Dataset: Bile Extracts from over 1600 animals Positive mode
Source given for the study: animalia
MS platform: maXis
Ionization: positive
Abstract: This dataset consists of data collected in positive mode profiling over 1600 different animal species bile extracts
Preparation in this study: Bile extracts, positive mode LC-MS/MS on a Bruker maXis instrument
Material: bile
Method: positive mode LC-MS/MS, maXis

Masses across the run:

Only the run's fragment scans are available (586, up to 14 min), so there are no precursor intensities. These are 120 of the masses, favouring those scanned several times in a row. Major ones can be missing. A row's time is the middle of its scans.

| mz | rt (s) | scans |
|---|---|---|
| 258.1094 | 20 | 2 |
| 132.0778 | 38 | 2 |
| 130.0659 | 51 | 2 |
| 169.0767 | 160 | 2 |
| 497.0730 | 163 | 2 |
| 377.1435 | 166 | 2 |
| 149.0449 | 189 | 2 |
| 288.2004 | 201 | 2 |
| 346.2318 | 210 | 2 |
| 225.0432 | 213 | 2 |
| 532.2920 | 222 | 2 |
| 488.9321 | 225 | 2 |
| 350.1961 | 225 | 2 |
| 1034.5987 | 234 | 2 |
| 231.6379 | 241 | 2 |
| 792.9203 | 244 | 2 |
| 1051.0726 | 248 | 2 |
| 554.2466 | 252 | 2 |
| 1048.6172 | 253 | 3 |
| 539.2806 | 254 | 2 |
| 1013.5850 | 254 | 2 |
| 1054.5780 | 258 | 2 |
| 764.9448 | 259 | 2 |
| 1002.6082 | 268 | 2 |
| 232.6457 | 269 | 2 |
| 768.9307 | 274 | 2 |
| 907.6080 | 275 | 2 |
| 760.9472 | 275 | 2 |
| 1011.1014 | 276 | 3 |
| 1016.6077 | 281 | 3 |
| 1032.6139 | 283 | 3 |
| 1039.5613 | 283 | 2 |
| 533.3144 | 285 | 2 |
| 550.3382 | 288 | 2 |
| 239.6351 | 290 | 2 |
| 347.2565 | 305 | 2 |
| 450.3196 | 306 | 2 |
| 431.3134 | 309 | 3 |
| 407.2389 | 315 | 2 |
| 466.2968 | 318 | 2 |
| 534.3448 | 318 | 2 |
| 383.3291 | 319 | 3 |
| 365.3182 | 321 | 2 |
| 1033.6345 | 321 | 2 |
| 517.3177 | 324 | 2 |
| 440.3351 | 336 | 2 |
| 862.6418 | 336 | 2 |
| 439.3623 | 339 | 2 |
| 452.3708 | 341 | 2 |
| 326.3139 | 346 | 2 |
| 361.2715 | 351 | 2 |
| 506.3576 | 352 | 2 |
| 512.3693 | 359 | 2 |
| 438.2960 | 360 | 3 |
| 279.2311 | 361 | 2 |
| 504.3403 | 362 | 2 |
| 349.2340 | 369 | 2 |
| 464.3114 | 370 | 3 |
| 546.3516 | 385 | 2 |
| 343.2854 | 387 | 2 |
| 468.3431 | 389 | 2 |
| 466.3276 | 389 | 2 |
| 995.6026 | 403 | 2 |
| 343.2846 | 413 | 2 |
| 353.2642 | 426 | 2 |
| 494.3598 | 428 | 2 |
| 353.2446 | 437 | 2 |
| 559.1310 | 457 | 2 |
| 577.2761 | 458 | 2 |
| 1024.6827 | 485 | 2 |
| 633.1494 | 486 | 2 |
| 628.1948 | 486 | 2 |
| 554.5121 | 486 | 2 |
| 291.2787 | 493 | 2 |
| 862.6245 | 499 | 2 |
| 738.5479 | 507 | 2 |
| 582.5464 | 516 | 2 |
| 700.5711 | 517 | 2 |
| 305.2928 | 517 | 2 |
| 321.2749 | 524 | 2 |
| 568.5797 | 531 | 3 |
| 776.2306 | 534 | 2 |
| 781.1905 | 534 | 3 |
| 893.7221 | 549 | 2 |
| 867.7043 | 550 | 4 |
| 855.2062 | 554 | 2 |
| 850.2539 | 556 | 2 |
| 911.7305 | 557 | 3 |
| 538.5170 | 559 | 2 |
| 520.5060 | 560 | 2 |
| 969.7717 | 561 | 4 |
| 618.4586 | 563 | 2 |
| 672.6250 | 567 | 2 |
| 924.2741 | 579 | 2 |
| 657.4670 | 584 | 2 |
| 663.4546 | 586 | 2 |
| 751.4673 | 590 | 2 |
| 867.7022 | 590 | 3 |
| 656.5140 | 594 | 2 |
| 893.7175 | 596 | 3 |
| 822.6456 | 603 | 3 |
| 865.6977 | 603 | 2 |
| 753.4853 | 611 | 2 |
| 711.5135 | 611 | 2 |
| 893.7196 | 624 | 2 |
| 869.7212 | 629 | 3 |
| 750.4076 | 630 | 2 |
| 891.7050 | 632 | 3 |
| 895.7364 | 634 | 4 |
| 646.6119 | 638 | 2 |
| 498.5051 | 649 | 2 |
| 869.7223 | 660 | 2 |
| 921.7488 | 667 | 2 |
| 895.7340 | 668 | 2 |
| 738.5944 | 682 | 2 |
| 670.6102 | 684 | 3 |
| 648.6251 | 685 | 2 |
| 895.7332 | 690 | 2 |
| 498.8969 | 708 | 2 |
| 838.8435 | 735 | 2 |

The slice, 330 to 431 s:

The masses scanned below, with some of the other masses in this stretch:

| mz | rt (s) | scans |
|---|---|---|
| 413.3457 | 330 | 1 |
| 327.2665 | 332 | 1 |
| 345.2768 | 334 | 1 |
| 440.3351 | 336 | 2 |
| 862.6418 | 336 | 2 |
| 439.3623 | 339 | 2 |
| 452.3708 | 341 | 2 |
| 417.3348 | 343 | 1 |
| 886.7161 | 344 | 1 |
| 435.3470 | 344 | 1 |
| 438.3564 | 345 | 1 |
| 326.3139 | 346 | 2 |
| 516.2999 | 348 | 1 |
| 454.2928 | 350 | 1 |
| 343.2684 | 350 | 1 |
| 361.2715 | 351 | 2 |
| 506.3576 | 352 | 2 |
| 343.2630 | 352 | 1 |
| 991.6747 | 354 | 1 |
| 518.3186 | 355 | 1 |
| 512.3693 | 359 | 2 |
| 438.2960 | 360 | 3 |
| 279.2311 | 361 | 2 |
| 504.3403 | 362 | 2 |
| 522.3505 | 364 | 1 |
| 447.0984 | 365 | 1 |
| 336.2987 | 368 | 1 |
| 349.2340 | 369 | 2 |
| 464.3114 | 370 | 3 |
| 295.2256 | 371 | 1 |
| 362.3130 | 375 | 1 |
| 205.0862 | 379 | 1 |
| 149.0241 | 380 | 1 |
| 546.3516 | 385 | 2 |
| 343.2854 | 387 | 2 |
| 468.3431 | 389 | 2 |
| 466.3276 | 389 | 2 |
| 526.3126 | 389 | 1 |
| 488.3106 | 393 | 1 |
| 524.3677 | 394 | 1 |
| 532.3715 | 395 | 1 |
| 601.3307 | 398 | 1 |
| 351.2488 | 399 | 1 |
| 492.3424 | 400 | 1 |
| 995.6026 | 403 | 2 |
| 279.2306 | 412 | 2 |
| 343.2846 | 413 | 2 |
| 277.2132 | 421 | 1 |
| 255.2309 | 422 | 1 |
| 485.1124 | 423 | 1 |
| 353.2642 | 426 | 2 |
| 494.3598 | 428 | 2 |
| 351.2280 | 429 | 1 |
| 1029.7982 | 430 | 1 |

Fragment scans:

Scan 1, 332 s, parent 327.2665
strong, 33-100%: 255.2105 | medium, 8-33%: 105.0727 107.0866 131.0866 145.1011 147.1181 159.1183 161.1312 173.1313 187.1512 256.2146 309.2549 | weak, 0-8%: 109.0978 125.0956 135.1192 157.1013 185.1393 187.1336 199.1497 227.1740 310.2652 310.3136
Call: Ion formula C23H35O+; adduct and structure open. Estimated probability 1.00. Class: Steroids and steroid derivatives.
Assigned peaks: m/z 107.0866 C8H11+ | m/z 125.0956 C8H13O+ | m/z 131.0866 C10H11+ | m/z 145.1011 C11H13+ | m/z 147.1181 C11H15+ | m/z 157.1013 C12H13+ | m/z 159.1183 C12H15+ | m/z 161.1312 C12H17+ | m/z 173.1313 C13H17+ | m/z 199.1497 C15H19+ | m/z 255.2105 C19H27+

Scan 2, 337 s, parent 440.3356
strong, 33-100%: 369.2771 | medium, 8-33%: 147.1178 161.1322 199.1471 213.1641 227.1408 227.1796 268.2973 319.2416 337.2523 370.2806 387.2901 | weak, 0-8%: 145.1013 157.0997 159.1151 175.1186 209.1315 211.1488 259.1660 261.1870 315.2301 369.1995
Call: [M+NH4]+ of C25H42O5; probably Cholic Acid, Methyl Ester, COC(=O)CCC(C)C1CCC2C3C(O)CC4CC(O)CCC4(C)C3CC(O)C12C or a near isomer. Estimated probability 0.88. Class: Steroids and steroid derivatives.
Chance of each structure for C25H42O5 [M+NH4]+: 0.26 Cholic Acid, Methyl Ester, COC(=O)CCC(C)C1CCC2C3C(O)CC4CC(O)CCC4(C)C3CC(O)C12C | 0.06 CC(CC(C)C1CCC2C3C(O)CC4CC(O)CCC4(C)C3CC(O)C12C)C(=O)O | 0.03 COC(=O)CCC(C)C1CC(O)C2C3C(O)CC4CC(O)CCC4(C)C3CCC12C | 0.65 something else
Assigned peaks: m/z 145.1013 C11H13+ | m/z 147.1178 C11H15+ | m/z 161.1322 C12H17+ | m/z 199.1471 C15H19+ | m/z 209.1315 C16H17+ | m/z 211.1488 C16H19+ | m/z 213.1641 C16H21+ | m/z 227.1796 C17H23+ | m/z 337.2523 C24H33O+ | m/z 369.2771 C25H37O2+ | m/z 387.2901 C25H39O3+

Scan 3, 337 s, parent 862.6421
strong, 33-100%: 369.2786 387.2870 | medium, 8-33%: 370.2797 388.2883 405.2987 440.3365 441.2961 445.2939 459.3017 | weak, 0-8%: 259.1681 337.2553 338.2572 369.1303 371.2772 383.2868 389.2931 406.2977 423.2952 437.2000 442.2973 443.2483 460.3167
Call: Elutes with scan 2, and together they fit one molecule, C25H42O5, as [M+NH4]+ there and [2M+NH4]+ here. That would make the ion C50H88NO10+.
Assigned peaks: m/z 337.2553 C24H33O+ | m/z 369.2786 C25H37O2+ | m/z 371.2772 C21H39O5+ | m/z 387.2870 C25H39O3+ | m/z 405.2987 C25H41O4+ | m/z 406.2977 C24H40NO4+ | m/z 423.2952 C21H43O8+ | m/z 440.3365 C25H46NO5+ | m/z 445.2939 C27H41O5+ | m/z 459.3017 C35H39+

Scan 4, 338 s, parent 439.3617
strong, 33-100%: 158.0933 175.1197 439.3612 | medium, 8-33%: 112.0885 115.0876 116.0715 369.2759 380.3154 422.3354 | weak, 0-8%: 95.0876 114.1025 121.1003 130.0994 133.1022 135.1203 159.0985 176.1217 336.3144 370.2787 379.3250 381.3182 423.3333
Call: Likely formula C24H46N4O3 ([M+H]+, ion C24H47N4O3+). Estimated probability 0.98. Class: Carboxylic acids and derivatives.
Assigned peaks: m/z 114.1025 C5H12N3+ | m/z 115.0876 C5H11N2O+ | m/z 116.0715 C5H10NO2+ | m/z 121.1003 C9H13+ | m/z 133.1022 C10H13+ | m/z 158.0933 C6H12N3O2+ | m/z 175.1197 C6H15N4O2+ | m/z 380.3154 C23H42NO3+ | m/z 422.3354 C24H44N3O3+ | m/z 423.3333 C23H43N4O3+ | m/z 439.3612 C24H47N4O3+ (precursor)

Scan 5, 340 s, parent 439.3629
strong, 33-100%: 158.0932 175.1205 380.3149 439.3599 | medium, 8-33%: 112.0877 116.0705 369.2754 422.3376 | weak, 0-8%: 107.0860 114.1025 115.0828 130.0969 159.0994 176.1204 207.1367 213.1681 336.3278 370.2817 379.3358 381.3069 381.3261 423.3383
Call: C24H46N4O3, [M+H]+: FA 18:1 amide of arginine or an isomer (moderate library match). Compound class: N-acyl amide.
Assigned peaks: m/z 107.0860 C8H11+ | m/z 112.0877 C5H10N3+ | m/z 114.1025 C5H12N3+ | m/z 116.0705 C5H10NO2+ | m/z 130.0969 C5H12N3O+ | m/z 158.0932 C6H12N3O2+ | m/z 336.3278 C22H42NO+ | m/z 380.3149 C23H42NO3+ | m/z 422.3376 C24H44N3O3+ | m/z 439.3599 C24H47N4O3+ (precursor)

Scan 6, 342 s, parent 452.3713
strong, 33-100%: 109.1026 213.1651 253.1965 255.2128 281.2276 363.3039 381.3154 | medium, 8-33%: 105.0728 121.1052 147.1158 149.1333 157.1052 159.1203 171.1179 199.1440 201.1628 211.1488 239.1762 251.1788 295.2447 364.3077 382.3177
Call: Best ion formula, uncertain: C27H50NO4+. A better scan would help confirm this. Much of the strong signal is not assigned to this ion.

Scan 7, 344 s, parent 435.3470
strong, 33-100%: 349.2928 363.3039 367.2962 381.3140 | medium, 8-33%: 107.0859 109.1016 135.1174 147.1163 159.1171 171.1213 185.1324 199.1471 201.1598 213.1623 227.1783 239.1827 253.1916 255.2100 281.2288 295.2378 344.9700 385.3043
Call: Best ion formula, uncertain: C27H47O4+.

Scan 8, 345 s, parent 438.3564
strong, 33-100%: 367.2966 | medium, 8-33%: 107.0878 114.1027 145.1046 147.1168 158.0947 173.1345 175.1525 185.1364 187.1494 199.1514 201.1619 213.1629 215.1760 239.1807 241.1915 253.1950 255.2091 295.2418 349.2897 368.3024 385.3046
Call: Likely formula C26H44O4 ([M+NH4]+, ion C26H48NO4+). Much of the strong signal is not assigned to this ion.

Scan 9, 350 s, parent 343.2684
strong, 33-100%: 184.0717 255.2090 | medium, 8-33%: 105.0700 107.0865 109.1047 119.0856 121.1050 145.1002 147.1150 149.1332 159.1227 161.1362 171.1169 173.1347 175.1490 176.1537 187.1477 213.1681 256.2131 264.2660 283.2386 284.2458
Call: By mass alone: 119.0856 C9H11+, 107.0865 C8H11+, 105.0700 C8H9+. No formula scored well. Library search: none.

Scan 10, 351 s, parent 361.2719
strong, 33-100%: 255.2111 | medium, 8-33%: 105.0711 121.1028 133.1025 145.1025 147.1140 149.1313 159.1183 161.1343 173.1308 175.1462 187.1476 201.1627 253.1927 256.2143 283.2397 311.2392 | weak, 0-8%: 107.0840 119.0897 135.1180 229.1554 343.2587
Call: Ion formula C23H37O3+; adduct and structure open. Estimated probability 0.97. Class: Steroids and steroid derivatives.
Chance of each structure for C23H36O3 [M+H]+: 0.36 COC(=O)C(C)C1CCC2C3CC=C4CC(O)CCC4(C)C3CCC12C | 0.05 COC1CC2C3CCC(C(C)C(=O)O)C3(C)CCC2C2(C)CCC3CC312 | 0.05 COC(=O)C(C)C1CCC2C3CC(O)C45CC4CCC5(C)C3CCC12C | 0.54 something else
Assigned peaks: m/z 105.0711 C8H9+ | m/z 133.1025 C10H13+ | m/z 135.1180 C10H15+ | m/z 145.1025 C11H13+ | m/z 149.1313 C11H17+ | m/z 159.1183 C12H15+ | m/z 187.1476 C14H19+ | m/z 201.1627 C15H21+ | m/z 255.2111 C19H27+ | m/z 283.2397 C21H31+ | m/z 311.2392 C22H31O+

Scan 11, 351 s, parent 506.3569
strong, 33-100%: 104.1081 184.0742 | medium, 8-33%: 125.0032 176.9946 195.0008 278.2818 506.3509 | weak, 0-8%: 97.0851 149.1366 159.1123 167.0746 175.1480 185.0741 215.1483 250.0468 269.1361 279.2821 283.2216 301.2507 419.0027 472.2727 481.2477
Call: Tentatively the lipid LPC O-18:2 (C26H52NO6P, [M+H]+). Estimated probability 0.68.
Assigned peaks: m/z 104.1081 C5H14NO+ | m/z 176.9946 C5H6O5P+

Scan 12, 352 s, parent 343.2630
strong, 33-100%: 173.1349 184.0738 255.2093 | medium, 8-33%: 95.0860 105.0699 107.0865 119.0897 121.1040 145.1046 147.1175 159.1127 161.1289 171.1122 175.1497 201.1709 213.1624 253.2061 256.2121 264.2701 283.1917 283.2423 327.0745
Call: Precursor loses C2H4O2 to 283.2423. By mass alone: 147.1175 C11H15+, 107.0865 C8H11+, 105.0699 C8H9+, 95.0860 C7H11+. No formula scored well. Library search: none.

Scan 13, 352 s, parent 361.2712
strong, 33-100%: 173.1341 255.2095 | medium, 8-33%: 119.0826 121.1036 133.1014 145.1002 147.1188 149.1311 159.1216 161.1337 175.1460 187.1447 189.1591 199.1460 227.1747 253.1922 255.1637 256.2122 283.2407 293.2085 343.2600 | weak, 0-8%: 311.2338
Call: Precursor loses H2O to 343.2600, C5H8 to 293.2085. By mass alone: 161.1337 C12H17+, 133.1014 C10H13+. No formula scored well. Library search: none.

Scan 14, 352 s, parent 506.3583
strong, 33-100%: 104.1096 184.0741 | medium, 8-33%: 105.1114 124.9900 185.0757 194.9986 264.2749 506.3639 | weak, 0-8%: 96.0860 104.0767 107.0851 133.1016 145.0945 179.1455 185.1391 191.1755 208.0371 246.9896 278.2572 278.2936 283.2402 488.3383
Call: Ion formula C26H53NO6P+; adduct and structure open.

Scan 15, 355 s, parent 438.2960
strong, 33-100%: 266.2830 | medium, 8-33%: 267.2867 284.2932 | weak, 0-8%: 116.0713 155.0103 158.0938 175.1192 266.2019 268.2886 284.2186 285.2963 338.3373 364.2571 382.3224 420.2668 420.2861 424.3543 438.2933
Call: Likely formula C21H44NO6P ([M+H]+, ion C21H45NO6P+). Estimated probability 0.97. Class: Glycerophospholipids.
Assigned peaks: m/z 266.2830 C18H36N+ | m/z 284.2932 C18H38NO+ | m/z 438.2933 C21H45NO6P+ (precursor)

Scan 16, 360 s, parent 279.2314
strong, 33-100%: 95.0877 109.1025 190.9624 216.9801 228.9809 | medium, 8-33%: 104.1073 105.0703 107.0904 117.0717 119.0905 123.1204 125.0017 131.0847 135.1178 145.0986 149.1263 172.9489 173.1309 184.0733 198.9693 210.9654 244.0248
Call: Best ion formula, uncertain: C18H31O2+. A better scan would help confirm this. Much of the strong signal is not assigned to this ion.

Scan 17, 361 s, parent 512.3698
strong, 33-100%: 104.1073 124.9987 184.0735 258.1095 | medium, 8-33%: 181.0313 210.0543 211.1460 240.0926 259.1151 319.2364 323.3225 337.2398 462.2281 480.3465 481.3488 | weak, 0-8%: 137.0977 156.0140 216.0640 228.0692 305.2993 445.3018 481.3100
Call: Likely formula C25H54NO7P ([M+H]+, ion C25H55NO7P+). Estimated probability 0.89. Class: Glycerophospholipids.
Chance of each structure for C25H54NO7P [M+H]+: 0.19 1-O-(2-methoxyhexadecyl)-glycerol-3-phosphocholine, CCCCCCCCCCCCCCC(COCC(O)COP(=O)([O-])OCC[N+](C)(C)C)OC | 0.11 CCCCCCCCCCCCCCCC(OC)OCC(O)COP(=O)([O-])OCC[N+](C)(C)C (in silico) | 0.03 CCCCCCCCCCCCCCCCC(O)OCC(O)COP(=O)([O-])OCC[N+](C)(C)C (in silico) | 0.67 something else
Assigned peaks: m/z 104.1073 C5H14NO+ | m/z 124.9987 C2H6O4P+ | m/z 184.0735 C5H15NO4P+ | m/z 211.1460 C9H24O3P+ | m/z 258.1095 C8H21NO6P+ | m/z 480.3465 C24H51NO6P+

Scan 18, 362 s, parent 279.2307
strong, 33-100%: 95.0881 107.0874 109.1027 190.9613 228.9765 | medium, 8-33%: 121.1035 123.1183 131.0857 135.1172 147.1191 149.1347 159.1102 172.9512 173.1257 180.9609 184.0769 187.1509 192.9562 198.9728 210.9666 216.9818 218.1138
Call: Best ion formula, uncertain: C18H31O2+. Much of the strong signal is not assigned to this ion.

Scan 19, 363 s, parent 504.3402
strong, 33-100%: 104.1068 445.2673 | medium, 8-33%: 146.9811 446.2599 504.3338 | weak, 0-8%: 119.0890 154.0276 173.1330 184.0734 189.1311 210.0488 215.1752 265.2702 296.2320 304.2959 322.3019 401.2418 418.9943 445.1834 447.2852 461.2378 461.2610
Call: Tentatively the lipid LPC O-16:0 (C24H52NO6P, [M+Na]+). A better scan would help confirm this. Estimated probability 0.55.
Assigned peaks: m/z 104.1068 C5H14NO+ | m/z 146.9811 C2H5NaO4P+ | m/z 445.2673 C21H43NaO6P+ | m/z 447.2852 C21H45NaO6P+

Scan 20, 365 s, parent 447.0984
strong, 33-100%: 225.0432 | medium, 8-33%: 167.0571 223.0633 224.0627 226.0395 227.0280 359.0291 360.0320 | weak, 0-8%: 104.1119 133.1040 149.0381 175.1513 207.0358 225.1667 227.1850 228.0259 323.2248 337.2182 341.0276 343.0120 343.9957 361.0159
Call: Likely siloxane background ion. Estimated probability 0.95.

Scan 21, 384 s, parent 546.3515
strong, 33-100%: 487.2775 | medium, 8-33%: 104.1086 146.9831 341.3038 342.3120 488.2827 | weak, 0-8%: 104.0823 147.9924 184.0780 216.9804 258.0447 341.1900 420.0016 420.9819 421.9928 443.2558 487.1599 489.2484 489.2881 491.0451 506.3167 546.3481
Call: Tentatively the lipid LPC 18:0 (C26H54NO7P, [M+Na]+). Estimated probability 0.53.
Assigned peaks: m/z 341.3038 C21H41O3+ | m/z 487.2775 C23H45NaO7P+ | m/z 546.3481 C26H54NNaO7P+ (precursor)

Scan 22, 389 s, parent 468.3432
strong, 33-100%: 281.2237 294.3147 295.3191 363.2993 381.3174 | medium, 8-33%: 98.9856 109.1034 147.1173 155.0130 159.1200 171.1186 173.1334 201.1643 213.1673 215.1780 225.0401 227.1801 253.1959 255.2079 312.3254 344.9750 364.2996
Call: Best ion formula, uncertain: C23H51NO6P+. A better scan would help confirm this.

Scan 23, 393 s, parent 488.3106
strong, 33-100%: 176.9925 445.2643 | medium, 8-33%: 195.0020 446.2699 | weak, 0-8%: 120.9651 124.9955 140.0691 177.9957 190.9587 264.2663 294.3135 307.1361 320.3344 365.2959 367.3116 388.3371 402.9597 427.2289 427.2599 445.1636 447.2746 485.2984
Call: Ion formula C23H48NNaO6P+; adduct and structure open. Much of the strong signal is not assigned to this ion.

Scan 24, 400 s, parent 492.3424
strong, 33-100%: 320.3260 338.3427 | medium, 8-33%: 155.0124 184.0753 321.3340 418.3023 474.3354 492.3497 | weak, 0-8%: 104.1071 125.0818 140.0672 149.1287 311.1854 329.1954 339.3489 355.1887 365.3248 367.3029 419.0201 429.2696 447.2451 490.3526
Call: Best ion formula, uncertain: C25H51NO6P+. A better scan would help confirm this.

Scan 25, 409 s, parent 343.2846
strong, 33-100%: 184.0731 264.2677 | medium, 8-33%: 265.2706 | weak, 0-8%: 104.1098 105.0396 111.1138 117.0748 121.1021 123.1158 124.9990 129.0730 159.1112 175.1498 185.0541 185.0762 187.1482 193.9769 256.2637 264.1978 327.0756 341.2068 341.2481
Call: Tentative formulas, best first: C21H35N4+, score 0.10. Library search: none.

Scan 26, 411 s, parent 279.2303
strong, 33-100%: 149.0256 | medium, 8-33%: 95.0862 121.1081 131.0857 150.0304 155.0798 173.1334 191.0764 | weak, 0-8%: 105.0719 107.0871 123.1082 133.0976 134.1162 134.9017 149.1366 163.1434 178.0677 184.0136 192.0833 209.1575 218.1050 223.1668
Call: Ion formula C18H31O2+; adduct and structure open. A better scan would help confirm this. Much of the strong signal is not assigned to this ion.

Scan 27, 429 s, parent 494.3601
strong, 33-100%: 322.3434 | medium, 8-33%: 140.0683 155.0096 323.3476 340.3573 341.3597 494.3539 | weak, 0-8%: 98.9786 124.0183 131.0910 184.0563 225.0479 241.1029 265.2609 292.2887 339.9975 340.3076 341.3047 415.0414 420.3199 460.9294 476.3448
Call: Best ion formula, uncertain: C25H53NO6P+. A better scan would help confirm this.

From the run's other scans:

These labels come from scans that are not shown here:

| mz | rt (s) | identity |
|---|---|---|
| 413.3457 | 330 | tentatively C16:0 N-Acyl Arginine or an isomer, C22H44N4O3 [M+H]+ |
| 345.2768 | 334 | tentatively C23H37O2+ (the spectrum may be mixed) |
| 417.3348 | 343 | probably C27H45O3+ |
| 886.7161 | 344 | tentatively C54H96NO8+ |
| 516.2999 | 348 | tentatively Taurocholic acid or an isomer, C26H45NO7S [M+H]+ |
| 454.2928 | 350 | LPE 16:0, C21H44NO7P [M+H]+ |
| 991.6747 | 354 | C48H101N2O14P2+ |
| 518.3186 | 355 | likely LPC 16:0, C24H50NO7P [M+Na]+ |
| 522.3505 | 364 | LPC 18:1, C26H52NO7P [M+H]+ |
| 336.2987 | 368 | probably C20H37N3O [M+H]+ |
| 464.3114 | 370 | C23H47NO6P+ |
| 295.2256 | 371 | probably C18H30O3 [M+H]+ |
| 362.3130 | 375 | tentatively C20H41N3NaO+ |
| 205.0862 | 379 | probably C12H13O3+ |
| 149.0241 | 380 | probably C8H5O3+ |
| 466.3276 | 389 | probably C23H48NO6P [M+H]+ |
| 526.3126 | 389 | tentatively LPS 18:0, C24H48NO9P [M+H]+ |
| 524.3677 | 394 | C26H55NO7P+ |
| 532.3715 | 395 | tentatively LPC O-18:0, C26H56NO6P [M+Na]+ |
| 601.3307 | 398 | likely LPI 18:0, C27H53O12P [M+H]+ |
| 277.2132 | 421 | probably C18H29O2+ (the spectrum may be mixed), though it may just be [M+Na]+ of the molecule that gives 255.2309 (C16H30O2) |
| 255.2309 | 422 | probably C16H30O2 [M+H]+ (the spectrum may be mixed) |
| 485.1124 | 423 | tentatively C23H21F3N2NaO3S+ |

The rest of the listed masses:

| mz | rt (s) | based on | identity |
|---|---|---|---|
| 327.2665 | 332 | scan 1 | C23H35O+ |
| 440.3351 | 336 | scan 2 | likely Cholic Acid, Methyl Ester or an isomer, C25H42O5 [M+NH4]+ |
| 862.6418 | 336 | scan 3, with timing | probably [2M+NH4]+ of the molecule that gives 440.3351 (likely Cholic Acid, Methyl Ester or an isomer) |
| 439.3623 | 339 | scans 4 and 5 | tentatively FA 18:1 amide of arginine or an isomer, C24H46N4O3 [M+H]+ |
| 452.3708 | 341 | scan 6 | tentatively C27H50NO4+ (the spectrum may be mixed) |
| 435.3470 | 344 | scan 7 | tentatively C27H47O4+ |
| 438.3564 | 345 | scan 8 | probably C26H44O4 [M+NH4]+ (the spectrum may be mixed) |
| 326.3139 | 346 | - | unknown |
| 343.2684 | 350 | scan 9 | unknown |
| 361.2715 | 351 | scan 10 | C23H37O3+ |
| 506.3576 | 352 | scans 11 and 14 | tentatively LPC O-18:2, C26H52NO6P [M+H]+ |
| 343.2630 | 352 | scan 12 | unknown |
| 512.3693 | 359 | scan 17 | probably C25H54NO7P [M+H]+ |
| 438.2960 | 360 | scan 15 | probably C21H44NO6P [M+H]+ |
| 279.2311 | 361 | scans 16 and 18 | tentatively C18H31O2+ (the spectrum may be mixed) |
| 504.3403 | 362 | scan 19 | tentatively LPC O-16:0, C24H52NO6P [M+Na]+ |
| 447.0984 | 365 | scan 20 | probably a siloxane background ion |
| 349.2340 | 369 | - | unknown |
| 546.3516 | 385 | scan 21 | tentatively LPC 18:0, C26H54NO7P [M+Na]+ |
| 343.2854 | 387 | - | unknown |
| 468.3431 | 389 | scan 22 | tentatively C23H51NO6P+ |
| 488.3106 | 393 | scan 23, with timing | probably [M+Na]+ of the molecule that gives 466.3276 (C23H48NO6P) |
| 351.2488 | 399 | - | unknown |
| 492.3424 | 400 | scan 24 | tentatively C25H51NO6P+ |
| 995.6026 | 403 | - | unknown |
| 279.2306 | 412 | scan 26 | probably C18H31O2+ (the spectrum may be mixed) |
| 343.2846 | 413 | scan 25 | unknown |
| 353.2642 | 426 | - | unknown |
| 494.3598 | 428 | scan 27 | tentatively C25H53NO6P+ |
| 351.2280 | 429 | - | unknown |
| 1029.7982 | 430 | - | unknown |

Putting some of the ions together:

- At 336 s, 2 masses probably come from one molecule, likely Cholic Acid, Methyl Ester or an isomer (C25H42O5): 440.3351 [M+NH4]+ and 862.6418 [2M+NH4]+.
- At 389 s, 2 masses probably come from one molecule, C23H48NO6P: 466.3276 [M+H]+ and 488.3106 [M+Na]+.